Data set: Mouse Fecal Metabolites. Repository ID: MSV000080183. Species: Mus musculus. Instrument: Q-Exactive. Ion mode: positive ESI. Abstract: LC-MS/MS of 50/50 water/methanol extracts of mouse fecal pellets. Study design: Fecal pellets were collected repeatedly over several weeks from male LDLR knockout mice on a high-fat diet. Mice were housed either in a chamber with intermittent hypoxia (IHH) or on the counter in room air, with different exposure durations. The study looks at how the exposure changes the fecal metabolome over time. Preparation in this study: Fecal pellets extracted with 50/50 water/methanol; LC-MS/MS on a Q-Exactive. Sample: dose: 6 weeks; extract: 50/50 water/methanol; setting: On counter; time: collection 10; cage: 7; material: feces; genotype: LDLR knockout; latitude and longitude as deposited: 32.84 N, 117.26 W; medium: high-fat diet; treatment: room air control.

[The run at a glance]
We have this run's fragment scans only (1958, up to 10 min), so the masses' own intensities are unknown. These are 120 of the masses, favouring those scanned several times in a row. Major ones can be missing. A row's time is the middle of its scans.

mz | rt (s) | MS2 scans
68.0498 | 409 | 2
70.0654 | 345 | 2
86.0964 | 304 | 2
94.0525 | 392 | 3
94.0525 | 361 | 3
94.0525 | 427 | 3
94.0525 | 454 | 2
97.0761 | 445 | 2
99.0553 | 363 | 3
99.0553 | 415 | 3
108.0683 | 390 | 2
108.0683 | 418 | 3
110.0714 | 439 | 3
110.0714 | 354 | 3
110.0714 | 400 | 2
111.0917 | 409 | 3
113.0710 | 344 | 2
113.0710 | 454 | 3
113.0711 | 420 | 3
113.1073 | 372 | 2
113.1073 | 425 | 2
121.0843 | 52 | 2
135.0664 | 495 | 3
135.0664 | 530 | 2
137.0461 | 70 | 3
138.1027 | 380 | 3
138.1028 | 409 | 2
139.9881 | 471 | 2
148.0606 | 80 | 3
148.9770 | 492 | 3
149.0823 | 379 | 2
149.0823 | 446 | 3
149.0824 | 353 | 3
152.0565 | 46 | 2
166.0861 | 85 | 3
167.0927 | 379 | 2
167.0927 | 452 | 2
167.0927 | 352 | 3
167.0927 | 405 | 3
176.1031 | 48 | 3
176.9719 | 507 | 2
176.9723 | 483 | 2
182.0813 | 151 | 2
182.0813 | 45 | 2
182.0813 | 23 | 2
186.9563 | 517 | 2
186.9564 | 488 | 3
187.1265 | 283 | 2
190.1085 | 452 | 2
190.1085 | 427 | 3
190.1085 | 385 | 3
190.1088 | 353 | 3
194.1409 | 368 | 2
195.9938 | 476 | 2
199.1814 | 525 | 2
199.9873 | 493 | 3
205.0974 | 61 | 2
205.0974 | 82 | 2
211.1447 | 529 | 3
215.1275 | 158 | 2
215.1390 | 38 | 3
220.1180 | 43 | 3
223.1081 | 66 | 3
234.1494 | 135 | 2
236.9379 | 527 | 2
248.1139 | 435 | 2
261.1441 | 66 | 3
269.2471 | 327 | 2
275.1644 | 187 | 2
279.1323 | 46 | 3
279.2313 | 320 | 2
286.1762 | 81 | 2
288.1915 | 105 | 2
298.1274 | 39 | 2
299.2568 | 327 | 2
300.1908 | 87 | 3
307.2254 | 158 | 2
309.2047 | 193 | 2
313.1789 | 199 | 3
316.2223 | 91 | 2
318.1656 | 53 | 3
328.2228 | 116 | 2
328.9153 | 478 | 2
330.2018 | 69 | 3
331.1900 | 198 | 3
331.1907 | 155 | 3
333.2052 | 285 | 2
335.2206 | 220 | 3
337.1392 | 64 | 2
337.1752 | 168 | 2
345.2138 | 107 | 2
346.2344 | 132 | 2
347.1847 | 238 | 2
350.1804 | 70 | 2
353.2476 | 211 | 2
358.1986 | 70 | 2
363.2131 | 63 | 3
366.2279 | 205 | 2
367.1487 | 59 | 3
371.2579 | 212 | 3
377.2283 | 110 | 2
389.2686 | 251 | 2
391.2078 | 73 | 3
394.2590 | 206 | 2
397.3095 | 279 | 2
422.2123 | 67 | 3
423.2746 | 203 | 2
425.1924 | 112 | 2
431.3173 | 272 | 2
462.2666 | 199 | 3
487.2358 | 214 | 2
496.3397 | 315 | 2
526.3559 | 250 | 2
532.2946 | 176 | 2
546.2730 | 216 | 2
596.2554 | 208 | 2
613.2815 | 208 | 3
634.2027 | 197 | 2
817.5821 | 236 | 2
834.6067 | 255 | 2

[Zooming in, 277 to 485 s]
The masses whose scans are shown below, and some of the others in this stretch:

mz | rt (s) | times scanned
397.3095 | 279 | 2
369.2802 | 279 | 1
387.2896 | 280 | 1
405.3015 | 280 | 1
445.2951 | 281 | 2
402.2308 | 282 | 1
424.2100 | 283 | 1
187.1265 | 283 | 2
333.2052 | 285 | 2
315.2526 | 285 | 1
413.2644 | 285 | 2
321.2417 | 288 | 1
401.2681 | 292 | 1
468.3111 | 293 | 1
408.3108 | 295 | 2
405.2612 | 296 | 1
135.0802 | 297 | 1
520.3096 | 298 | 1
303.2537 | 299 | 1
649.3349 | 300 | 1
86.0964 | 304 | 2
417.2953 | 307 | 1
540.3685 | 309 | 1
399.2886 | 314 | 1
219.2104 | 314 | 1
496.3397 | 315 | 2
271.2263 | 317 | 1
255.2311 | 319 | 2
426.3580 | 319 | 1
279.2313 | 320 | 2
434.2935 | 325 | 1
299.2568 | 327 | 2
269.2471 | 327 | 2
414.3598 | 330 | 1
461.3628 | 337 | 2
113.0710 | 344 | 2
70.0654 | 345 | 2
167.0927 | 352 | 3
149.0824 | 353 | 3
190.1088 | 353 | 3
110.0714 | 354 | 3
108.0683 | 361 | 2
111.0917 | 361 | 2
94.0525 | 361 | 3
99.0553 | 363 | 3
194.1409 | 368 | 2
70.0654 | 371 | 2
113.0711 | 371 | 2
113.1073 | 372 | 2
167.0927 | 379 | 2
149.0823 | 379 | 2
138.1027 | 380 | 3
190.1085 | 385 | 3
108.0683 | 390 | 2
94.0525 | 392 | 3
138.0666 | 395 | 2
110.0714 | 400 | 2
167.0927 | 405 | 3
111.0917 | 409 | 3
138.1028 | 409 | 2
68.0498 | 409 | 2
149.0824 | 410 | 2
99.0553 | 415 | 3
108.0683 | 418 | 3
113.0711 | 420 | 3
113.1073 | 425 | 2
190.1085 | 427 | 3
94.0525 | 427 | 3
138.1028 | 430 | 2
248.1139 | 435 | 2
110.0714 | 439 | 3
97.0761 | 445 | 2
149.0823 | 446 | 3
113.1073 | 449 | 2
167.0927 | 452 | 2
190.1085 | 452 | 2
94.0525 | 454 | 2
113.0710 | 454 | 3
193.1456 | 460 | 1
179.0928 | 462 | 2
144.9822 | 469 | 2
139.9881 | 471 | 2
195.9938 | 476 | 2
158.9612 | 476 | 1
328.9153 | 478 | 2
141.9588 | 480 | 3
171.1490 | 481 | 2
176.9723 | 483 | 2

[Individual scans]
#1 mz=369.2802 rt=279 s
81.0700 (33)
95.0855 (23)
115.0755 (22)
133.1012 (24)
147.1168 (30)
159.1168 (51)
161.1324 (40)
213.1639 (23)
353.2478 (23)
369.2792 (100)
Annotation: Composition C25H37O2+; not identified further. Estimated probability 1.00. Class: Steroids and steroid derivatives.
Peak assignments:
- 81.0700 C6H9+
- 95.0855 C7H11+
- 115.0755 C6H11O2+
- 133.1012 C10H13+
- 147.1168 C11H15+
- 159.1168 C12H15+
- 161.1324 C12H17+
- 213.1639 C16H21+
- 353.2478 C24H33O2+
- 369.2792 C25H37O2+ (precursor)

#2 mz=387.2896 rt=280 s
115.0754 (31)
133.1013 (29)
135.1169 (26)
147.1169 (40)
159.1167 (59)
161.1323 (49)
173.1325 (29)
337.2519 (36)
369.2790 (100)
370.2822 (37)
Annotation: Composition C25H39O3+; not identified further. Estimated probability 1.00.
Peak assignments:
- 115.0754 C6H11O2+
- 133.1013 C10H13+
- 135.1169 C10H15+
- 147.1169 C11H15+
- 159.1167 C12H15+
- 161.1323 C12H17+
- 173.1325 C13H17+
- 337.2519 C24H33O+
- 369.2790 C25H37O2+

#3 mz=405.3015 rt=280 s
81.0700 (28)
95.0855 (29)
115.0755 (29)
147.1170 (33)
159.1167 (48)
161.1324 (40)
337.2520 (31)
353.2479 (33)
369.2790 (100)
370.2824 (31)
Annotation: Composition C25H41O4+; not identified further. Estimated probability 1.00. Class: Steroids and steroid derivatives.
Peak assignments:
- 81.0700 C6H9+
- 95.0855 C7H11+
- 115.0755 C6H11O2+
- 147.1170 C11H15+
- 159.1167 C12H15+
- 161.1324 C12H17+
- 337.2520 C24H33O+
- 353.2479 C24H33O2+
- 369.2790 C25H37O2+

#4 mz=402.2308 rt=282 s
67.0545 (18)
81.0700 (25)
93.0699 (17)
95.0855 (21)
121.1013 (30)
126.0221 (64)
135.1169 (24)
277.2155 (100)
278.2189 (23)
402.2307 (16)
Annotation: Tentatively the lipid FA 18:3;O amide of taurine (C20H35NO5S, [M+H]+). Estimated probability 0.62.
Peak assignments:
- 67.0545 C5H7+
- 81.0700 C6H9+
- 93.0699 C7H9+
- 95.0855 C7H11+
- 121.1013 C9H13+
- 126.0221 C2H8NO3S+
- 135.1169 C10H15+
- 277.2155 C18H29O2+
- 402.2307 C20H36NO5S+ (precursor)

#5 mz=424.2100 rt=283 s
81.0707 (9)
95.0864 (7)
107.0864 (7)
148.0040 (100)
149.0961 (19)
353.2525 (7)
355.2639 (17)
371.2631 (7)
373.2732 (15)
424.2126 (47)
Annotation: Elutes with scan 4, and the two masses fit one molecule, C20H35NO5S, as [M+H]+ there and [M+Na]+ here. So this ion is probably C20H35NNaO5S+.
Peak assignments:
- 81.0707 C6H9+
- 95.0864 C7H11+
- 107.0864 C8H11+
- 149.0961 C10H13O+
- 424.2126 C20H35NNaO5S+ (precursor)

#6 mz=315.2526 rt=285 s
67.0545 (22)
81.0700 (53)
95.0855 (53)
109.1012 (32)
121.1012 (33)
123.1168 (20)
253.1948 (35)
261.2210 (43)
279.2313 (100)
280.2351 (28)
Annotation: C18H35O4+; most likely C18H34O4 as [M+H]+. No structure assigned. Estimated probability 0.78.
Peak assignments:
- 67.0545 C5H7+
- 81.0700 C6H9+
- 95.0855 C7H11+
- 109.1012 C8H13+
- 121.1012 C9H13+
- 123.1168 C9H15+
- 261.2210 C18H29O+
- 279.2313 C18H31O2+
Chance of each structure for C18H34O4 [M+H]+:
- 18-hydroxy-(9,10)-epoxy-octadecanoate, O=C(O)CCCCCCCC1OC1CCCCCCCCO 10%
- other 90%

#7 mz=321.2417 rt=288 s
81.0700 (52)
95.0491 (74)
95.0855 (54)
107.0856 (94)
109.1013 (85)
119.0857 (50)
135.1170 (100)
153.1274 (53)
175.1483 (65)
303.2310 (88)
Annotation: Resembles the [M+H-2H2O]+ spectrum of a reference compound (CC1CCC2(CO)C(C(=O)O)=CCCC2C1(C)CCC(CO)CCO, m/z 319.2268); the precursor differs by +H2. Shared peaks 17, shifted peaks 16. Ion formula C20H33O3+. The scaffold is a hypothesis.
Peak assignments:
- 81.0700 C6H9+
- 95.0855 C7H11+
- 107.0856 C8H11+
- 109.1013 C8H13+
- 119.0857 C9H11+
- 135.1170 C10H15+
- 175.1483 C13H19+
- 303.2310 C20H31O2+

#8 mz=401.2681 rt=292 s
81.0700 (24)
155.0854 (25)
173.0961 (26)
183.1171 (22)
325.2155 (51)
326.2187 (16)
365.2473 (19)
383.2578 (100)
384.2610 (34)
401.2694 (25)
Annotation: Composition C25H37O4+; not identified further. Estimated probability 0.99.
Peak assignments:
- 81.0700 C6H9+
- 155.0854 C12H11+
- 173.0961 C12H13O+
- 183.1171 C14H15+
- 325.2155 C22H29O2+
- 365.2473 C25H33O2+
- 383.2578 C25H35O3+
- 401.2694 C25H37O4+ (precursor)
Chance of each structure for C25H36O4 [M+H]+:
- Neocyclocitrinol C, CC(=CC(O)C(C)O)C1CCC2C3=CC(=O)C4CC(=CCC(O)C4)C3CCC12C 10%
- Cyclocitrinol, CC(O)C=CC(C)(O)C1CCC2C3=CC(=O)C4CC(=CCC(O)C4)C3CCC21C 9%
- Isocyclocitrinol B, CC=CC(O)C(C)(O)C1CCC2C3=CC(=O)C4CC(=CCC(O)C4)C3CCC21C 5%
- other 76%

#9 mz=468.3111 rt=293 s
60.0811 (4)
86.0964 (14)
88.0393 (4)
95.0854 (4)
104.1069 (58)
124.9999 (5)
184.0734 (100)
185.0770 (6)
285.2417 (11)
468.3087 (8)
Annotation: LPC 14:0, C22H47NO7P, [M]+ (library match).
Peak assignments:
- 60.0811 C3H10N+
- 86.0964 C5H12N+
- 104.1069 C5H14NO+
- 124.9999 C2H6O4P+
- 184.0734 C5H15NO4P+
- 285.2417 C17H33O3+
- 468.3087 C22H47NO7P+ (precursor)

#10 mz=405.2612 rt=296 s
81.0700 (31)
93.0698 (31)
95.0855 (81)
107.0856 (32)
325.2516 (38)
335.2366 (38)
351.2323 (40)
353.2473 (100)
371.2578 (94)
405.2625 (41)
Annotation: Tentative composition C24H37O5+. A better scan would help confirm this. Estimated probability 0.73.
Peak assignments:
- 81.0700 C6H9+
- 93.0698 C7H9+
- 95.0855 C7H11+
- 107.0856 C8H11+
- 325.2516 C23H33O+
- 351.2323 C24H31O2+
- 405.2625 C24H37O5+ (precursor)

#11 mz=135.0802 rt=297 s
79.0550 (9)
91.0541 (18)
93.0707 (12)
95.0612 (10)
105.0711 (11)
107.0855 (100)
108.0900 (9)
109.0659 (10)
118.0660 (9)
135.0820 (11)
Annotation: Composition C9H11O+; not identified further. Estimated probability 1.00. Class: Benzene and substituted derivatives. Possibly formed in the source.
Peak assignments:
- 79.0550 C6H7+
- 91.0541 C7H7+
- 93.0707 C7H9+
- 107.0855 C8H11+
- 109.0659 C7H9O+
- 135.0820 C9H11O+ (precursor)

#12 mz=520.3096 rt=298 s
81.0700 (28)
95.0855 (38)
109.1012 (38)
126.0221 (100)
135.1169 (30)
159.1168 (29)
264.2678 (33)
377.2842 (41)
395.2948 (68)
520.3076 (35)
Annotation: Tentative composition C29H46NO5S+. Estimated probability 0.78.
Peak assignments:
- 81.0700 C6H9+
- 95.0855 C7H11+
- 109.1012 C8H13+
- 126.0221 C2H8NO3S+
- 135.1169 C10H15+
- 159.1168 C12H15+
- 264.2678 C18H34N+
- 377.2842 C27H37O+
- 395.2948 C27H39O2+
- 520.3076 C29H46NO5S+ (precursor)

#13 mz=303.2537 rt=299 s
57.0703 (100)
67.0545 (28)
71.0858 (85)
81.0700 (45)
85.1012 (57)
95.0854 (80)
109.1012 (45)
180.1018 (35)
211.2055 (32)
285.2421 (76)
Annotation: Lipid MG 14:0 (C17H34O4, [M+H]+), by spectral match. Belongs to monoacylglycerol.
Peak assignments:
- 57.0703 C4H9+
- 67.0545 C5H7+
- 71.0858 C5H11+
- 81.0700 C6H9+
- 85.1012 C6H13+
- 95.0854 C7H11+
- 109.1012 C8H13+
- 211.2055 C14H27O+
- 285.2421 C17H33O3+

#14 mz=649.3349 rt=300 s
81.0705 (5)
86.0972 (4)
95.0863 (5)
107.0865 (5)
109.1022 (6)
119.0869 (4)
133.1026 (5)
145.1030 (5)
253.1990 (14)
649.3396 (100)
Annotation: Small ions: 109.1022 C8H13+, 107.0865 C8H11+, 95.0863 C7H11+, 86.0972 C5H12N+, 81.0705 C6H9+. Commonly read as 86.0972 (leucine or isoleucine immonium), though other structures fit.

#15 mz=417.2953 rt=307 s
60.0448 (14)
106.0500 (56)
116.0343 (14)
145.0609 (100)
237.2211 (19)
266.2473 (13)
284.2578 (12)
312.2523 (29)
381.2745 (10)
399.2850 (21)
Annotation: C21H41N2O6+; most likely C21H40N2O6 as [M+H]+. No structure assigned. Estimated probability 1.00. Class: Carboxylic acids and derivatives.
Peak assignments:
- 60.0448 C2H6NO+
- 106.0500 C3H8NO3+
- 116.0343 C4H6NO3+
- 145.0609 C5H9N2O3+
- 237.2211 C16H29O+
- 266.2473 C17H32NO+
- 284.2578 C17H34NO2+
- 312.2523 C18H34NO3+
- 381.2745 C21H37N2O4+
- 399.2850 C21H39N2O5+
Chance of each structure for C21H40N2O6 [M+H]+:
- CCCCCCCCCCCCCC(O)CC(=O)NCC(=O)NC(CO)C(=O)O (in silico) 15%
- CC(C)CCCCCCCCCCC(O)CC(=O)NCC(=O)NC(CO)C(=O)O (in silico) 6%
- other 79%

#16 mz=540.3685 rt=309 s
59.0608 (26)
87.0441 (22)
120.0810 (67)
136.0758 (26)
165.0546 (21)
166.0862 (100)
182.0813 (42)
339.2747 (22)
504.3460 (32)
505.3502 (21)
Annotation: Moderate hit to Phenylalanine conjugated chenodeoxycholic acid, CC(CCC(=O)NC(Cc1ccccc1)C(=O)O)C1CCC2C3C(O)CC4CC(O)CCC4(C)C3CCC12C; C33H49NO5 as [M+H]+. The formula is firmer than the structure.
Peak assignments:
- 120.0810 C8H10N+
- 136.0758 C8H10NO+
- 165.0546 C9H9O3+
- 166.0862 C9H12NO2+
- 182.0813 C9H12NO3+
- 504.3460 C33H46NO3+

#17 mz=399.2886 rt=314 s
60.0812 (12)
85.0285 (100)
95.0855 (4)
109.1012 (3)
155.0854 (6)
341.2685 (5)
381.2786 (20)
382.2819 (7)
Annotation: Precursor ion composition C26H39O3+; no structure assigned.
Peak assignments:
- 85.0285 C4H5O2+
- 155.0854 C12H11+
- 381.2786 C26H37O2+

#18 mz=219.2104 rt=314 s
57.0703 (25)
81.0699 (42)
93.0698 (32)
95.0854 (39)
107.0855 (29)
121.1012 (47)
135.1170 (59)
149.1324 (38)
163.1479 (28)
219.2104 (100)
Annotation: Composition C16H27+; not identified further. Estimated probability 1.00.
Peak assignments:
- 57.0703 C4H9+
- 81.0699 C6H9+
- 93.0698 C7H9+
- 95.0854 C7H11+
- 107.0855 C8H11+
- 121.1012 C9H13+
- 135.1170 C10H15+
- 149.1324 C11H17+
- 163.1479 C12H19+
- 219.2104 C16H27+ (precursor)

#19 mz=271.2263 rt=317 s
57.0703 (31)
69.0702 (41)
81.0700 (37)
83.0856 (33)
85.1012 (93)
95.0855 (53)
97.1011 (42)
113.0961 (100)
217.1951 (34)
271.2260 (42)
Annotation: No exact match. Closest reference: FA 18:1;O2 ([M+H-H2O]+ 297.2424), shifted by -26.0157 (-C2H2). (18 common, 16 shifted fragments) That gives C16H31O3+. The link is tentative.
Peak assignments:
- 57.0703 C4H9+
- 69.0702 C5H9+
- 81.0700 C6H9+
- 83.0856 C6H11+
- 85.1012 C6H13+
- 95.0855 C7H11+
- 97.1011 C7H13+
- 113.0961 C7H13O+
- 217.1951 C16H25+
- 271.2260 C16H31O3+ (precursor)

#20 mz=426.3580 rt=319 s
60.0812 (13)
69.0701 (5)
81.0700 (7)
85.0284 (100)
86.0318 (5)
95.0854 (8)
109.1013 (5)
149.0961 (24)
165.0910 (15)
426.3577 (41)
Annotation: Fragments are those of a acylcarnitine. Mass fits CAR 18:1, C25H47NO4, as [M+H]+. The chain is known only by its carbons and double bonds.
Peak assignments:
- 60.0812 C3H10N+
- 69.0701 C5H9+
- 81.0700 C6H9+
- 85.0284 C4H5O2+
- 95.0854 C7H11+
- 109.1013 C8H13+
- 149.0961 C10H13O+
- 165.0910 C10H13O2+
- 426.3577 C25H48NO4+ (precursor)

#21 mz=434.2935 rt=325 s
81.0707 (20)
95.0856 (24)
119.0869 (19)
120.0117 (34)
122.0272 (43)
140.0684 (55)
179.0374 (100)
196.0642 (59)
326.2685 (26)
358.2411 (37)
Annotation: C22H44NO5S+; most likely C22H43NO5S as [M+H]+. No structure assigned. Estimated probability 0.95. Class: Carboxylic acids and derivatives.
Peak assignments:
- 81.0707 C6H9+
- 95.0856 C7H11+
- 120.0117 C3H6NO2S+
- 122.0272 C3H8NO2S+
- 179.0374 C6H11O4S+
- 196.0642 C6H14NO4S+
- 326.2685 C19H36NO3+
- 358.2411 C19H36NO3S+
Chance of each structure for C22H43NO5S [M+H]+:
- CCCCCCCCCCCCCCCC(=O)NC(CSCC(O)CO)C(=O)O 50%
- CCCCCCCCCCCCCCCC(=O)NC(CSC(CO)CO)C(=O)O 9%
- other 41%

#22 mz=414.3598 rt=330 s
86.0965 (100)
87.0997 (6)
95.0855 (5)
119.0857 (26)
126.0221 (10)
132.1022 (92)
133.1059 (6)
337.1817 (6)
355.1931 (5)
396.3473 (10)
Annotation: Composition C24H48NO4+; not identified further. Estimated probability 1.00. Class: Carboxylic acids and derivatives.
Peak assignments:
- 86.0965 C5H12N+
- 95.0855 C7H11+
- 119.0857 C9H11+
- 132.1022 C6H14NO2+
- 396.3473 C24H46NO3+

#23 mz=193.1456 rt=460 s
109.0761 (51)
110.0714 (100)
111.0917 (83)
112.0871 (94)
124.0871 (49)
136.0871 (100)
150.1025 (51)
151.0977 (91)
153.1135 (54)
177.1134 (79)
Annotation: Tentative composition C10H17N4+. The call may need more than this one scan. Estimated probability 0.57.
Peak assignments:
- 109.0761 C6H9N2+
- 110.0714 C5H8N3+
- 111.0917 C6H11N2+
- 112.0871 C5H10N3+
- 124.0871 C6H10N3+
- 136.0871 C7H10N3+
- 150.1025 C8H12N3+
- 151.0977 C7H11N4+
- 153.1135 C7H13N4+

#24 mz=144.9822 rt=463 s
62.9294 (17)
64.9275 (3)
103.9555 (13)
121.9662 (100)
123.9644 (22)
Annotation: Likely inorganic or metal-containing ion. Estimated probability 0.80.

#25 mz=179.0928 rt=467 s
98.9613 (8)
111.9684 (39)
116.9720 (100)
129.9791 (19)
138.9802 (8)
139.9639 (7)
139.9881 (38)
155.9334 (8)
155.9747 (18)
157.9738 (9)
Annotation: Composition C8H11N4O+; not identified further. A better scan would help confirm this. Some main peaks are unassigned, so the spectrum may be mixed.

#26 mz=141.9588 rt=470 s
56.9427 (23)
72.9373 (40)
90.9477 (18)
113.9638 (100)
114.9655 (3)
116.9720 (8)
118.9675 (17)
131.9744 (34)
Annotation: Likely inorganic or metal-containing ion. Estimated probability 0.80.

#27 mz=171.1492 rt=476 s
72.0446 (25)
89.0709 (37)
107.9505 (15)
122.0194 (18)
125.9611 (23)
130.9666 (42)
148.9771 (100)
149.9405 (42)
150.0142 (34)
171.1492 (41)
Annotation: Tentative composition C9H19N2O+. A better scan would help confirm this. Some main peaks are unassigned, so the spectrum may be mixed.

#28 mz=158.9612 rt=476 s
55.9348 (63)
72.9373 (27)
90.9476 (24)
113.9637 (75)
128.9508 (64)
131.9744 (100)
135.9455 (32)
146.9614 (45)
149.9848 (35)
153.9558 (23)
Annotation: Likely inorganic or metal-containing ion. Estimated probability 0.80.

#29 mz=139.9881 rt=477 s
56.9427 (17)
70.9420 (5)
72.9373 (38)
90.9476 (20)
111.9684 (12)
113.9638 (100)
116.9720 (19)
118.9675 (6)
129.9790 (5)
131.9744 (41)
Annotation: Likely inorganic or metal-containing ion. Estimated probability 0.80.

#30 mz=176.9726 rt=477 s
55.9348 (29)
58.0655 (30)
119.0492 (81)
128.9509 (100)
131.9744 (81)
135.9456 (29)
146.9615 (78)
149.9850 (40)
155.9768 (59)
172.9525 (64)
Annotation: Likely inorganic or metal-containing ion. Estimated probability 0.80.

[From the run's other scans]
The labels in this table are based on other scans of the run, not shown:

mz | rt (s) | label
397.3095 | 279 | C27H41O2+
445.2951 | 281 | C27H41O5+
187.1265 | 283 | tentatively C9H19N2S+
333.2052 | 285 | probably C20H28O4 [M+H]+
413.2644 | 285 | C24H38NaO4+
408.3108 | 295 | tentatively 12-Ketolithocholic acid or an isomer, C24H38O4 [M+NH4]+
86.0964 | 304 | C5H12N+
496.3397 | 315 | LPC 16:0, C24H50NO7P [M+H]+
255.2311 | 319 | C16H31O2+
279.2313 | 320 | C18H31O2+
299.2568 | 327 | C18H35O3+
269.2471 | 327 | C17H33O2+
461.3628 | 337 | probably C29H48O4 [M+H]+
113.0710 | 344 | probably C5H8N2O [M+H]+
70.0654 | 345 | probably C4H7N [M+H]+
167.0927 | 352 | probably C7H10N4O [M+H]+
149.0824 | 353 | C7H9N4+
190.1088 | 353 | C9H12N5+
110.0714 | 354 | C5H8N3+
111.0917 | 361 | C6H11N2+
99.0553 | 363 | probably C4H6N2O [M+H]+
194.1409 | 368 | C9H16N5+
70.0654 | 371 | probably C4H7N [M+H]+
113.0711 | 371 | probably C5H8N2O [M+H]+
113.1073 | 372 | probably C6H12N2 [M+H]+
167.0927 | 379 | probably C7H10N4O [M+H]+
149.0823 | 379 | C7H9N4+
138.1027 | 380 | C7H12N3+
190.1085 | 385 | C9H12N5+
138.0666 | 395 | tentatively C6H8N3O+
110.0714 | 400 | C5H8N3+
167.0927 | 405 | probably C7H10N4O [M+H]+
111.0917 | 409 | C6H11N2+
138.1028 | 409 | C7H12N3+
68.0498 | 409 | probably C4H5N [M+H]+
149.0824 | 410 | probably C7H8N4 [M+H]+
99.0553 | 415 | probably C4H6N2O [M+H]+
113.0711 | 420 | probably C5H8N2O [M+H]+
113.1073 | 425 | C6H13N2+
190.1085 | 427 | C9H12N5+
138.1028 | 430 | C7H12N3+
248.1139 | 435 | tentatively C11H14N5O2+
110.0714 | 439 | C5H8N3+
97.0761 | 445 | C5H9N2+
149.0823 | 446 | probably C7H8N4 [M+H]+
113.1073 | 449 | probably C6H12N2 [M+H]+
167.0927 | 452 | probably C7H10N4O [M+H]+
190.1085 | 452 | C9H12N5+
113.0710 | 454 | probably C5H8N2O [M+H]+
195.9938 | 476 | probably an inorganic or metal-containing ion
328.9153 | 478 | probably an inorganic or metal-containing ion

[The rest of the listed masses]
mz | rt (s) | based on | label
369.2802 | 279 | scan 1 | C25H37O2+
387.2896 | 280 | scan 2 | C25H39O3+
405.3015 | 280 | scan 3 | C25H41O4+
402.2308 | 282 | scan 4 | tentatively FA 18:3;O amide of taurine, C20H35NO5S [M+H]+
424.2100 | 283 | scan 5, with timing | probably [M+Na]+ of the molecule that gives 402.2308 (tentatively FA 18:3;O amide of taurine)
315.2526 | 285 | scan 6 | probably C18H34O4 [M+H]+
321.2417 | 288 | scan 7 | C20H33O3+
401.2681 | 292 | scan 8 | C25H37O4+
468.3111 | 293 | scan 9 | putatively LPC 14:0, C22H47NO7P [M]+
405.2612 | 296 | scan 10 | tentatively C24H37O5+
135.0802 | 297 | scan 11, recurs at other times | C9H11O+ (perhaps background, or a peak's tail)
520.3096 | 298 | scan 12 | tentatively C29H46NO5S+
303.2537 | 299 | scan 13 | putatively MG 14:0, C17H34O4 [M+H]+
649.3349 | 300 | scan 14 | unknown
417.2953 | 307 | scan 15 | probably C21H40N2O6 [M+H]+
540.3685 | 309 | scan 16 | tentatively Phenylalanine conjugated chenodeoxycholic acid or an isomer, C33H49NO5 [M+H]+
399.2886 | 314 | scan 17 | C26H39O3+
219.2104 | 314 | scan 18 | C16H27+
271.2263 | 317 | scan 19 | C16H31O3+
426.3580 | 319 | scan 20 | CAR 18:1, C25H47NO4 [M+H]+
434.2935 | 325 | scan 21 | probably C22H43NO5S [M+H]+
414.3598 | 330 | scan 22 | C24H48NO4+
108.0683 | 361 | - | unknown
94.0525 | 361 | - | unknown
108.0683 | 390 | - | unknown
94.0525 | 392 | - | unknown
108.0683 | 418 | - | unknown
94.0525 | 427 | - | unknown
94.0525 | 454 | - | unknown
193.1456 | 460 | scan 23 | tentatively C10H17N4+
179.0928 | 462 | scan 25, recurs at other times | probably C8H11N4O+ (the spectrum may be mixed) (perhaps background, or a peak's tail)
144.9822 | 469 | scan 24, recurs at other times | probably an inorganic or metal-containing ion (perhaps background, or a peak's tail)
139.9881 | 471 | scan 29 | probably an inorganic or metal-containing ion
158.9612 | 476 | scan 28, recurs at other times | probably an inorganic or metal-containing ion (perhaps background, or a peak's tail)
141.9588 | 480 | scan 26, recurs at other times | probably an inorganic or metal-containing ion (perhaps background, or a peak's tail)
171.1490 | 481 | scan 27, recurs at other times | tentatively C9H19N2O+ (the spectrum may be mixed) (perhaps background, or a peak's tail)
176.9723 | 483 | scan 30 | probably an inorganic or metal-containing ion

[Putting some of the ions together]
- At 282 s, 2 masses probably come from one molecule, tentatively FA 18:3;O amide of taurine (C20H35NO5S): 402.2308 [M+H]+ and 424.2100 [M+Na]+.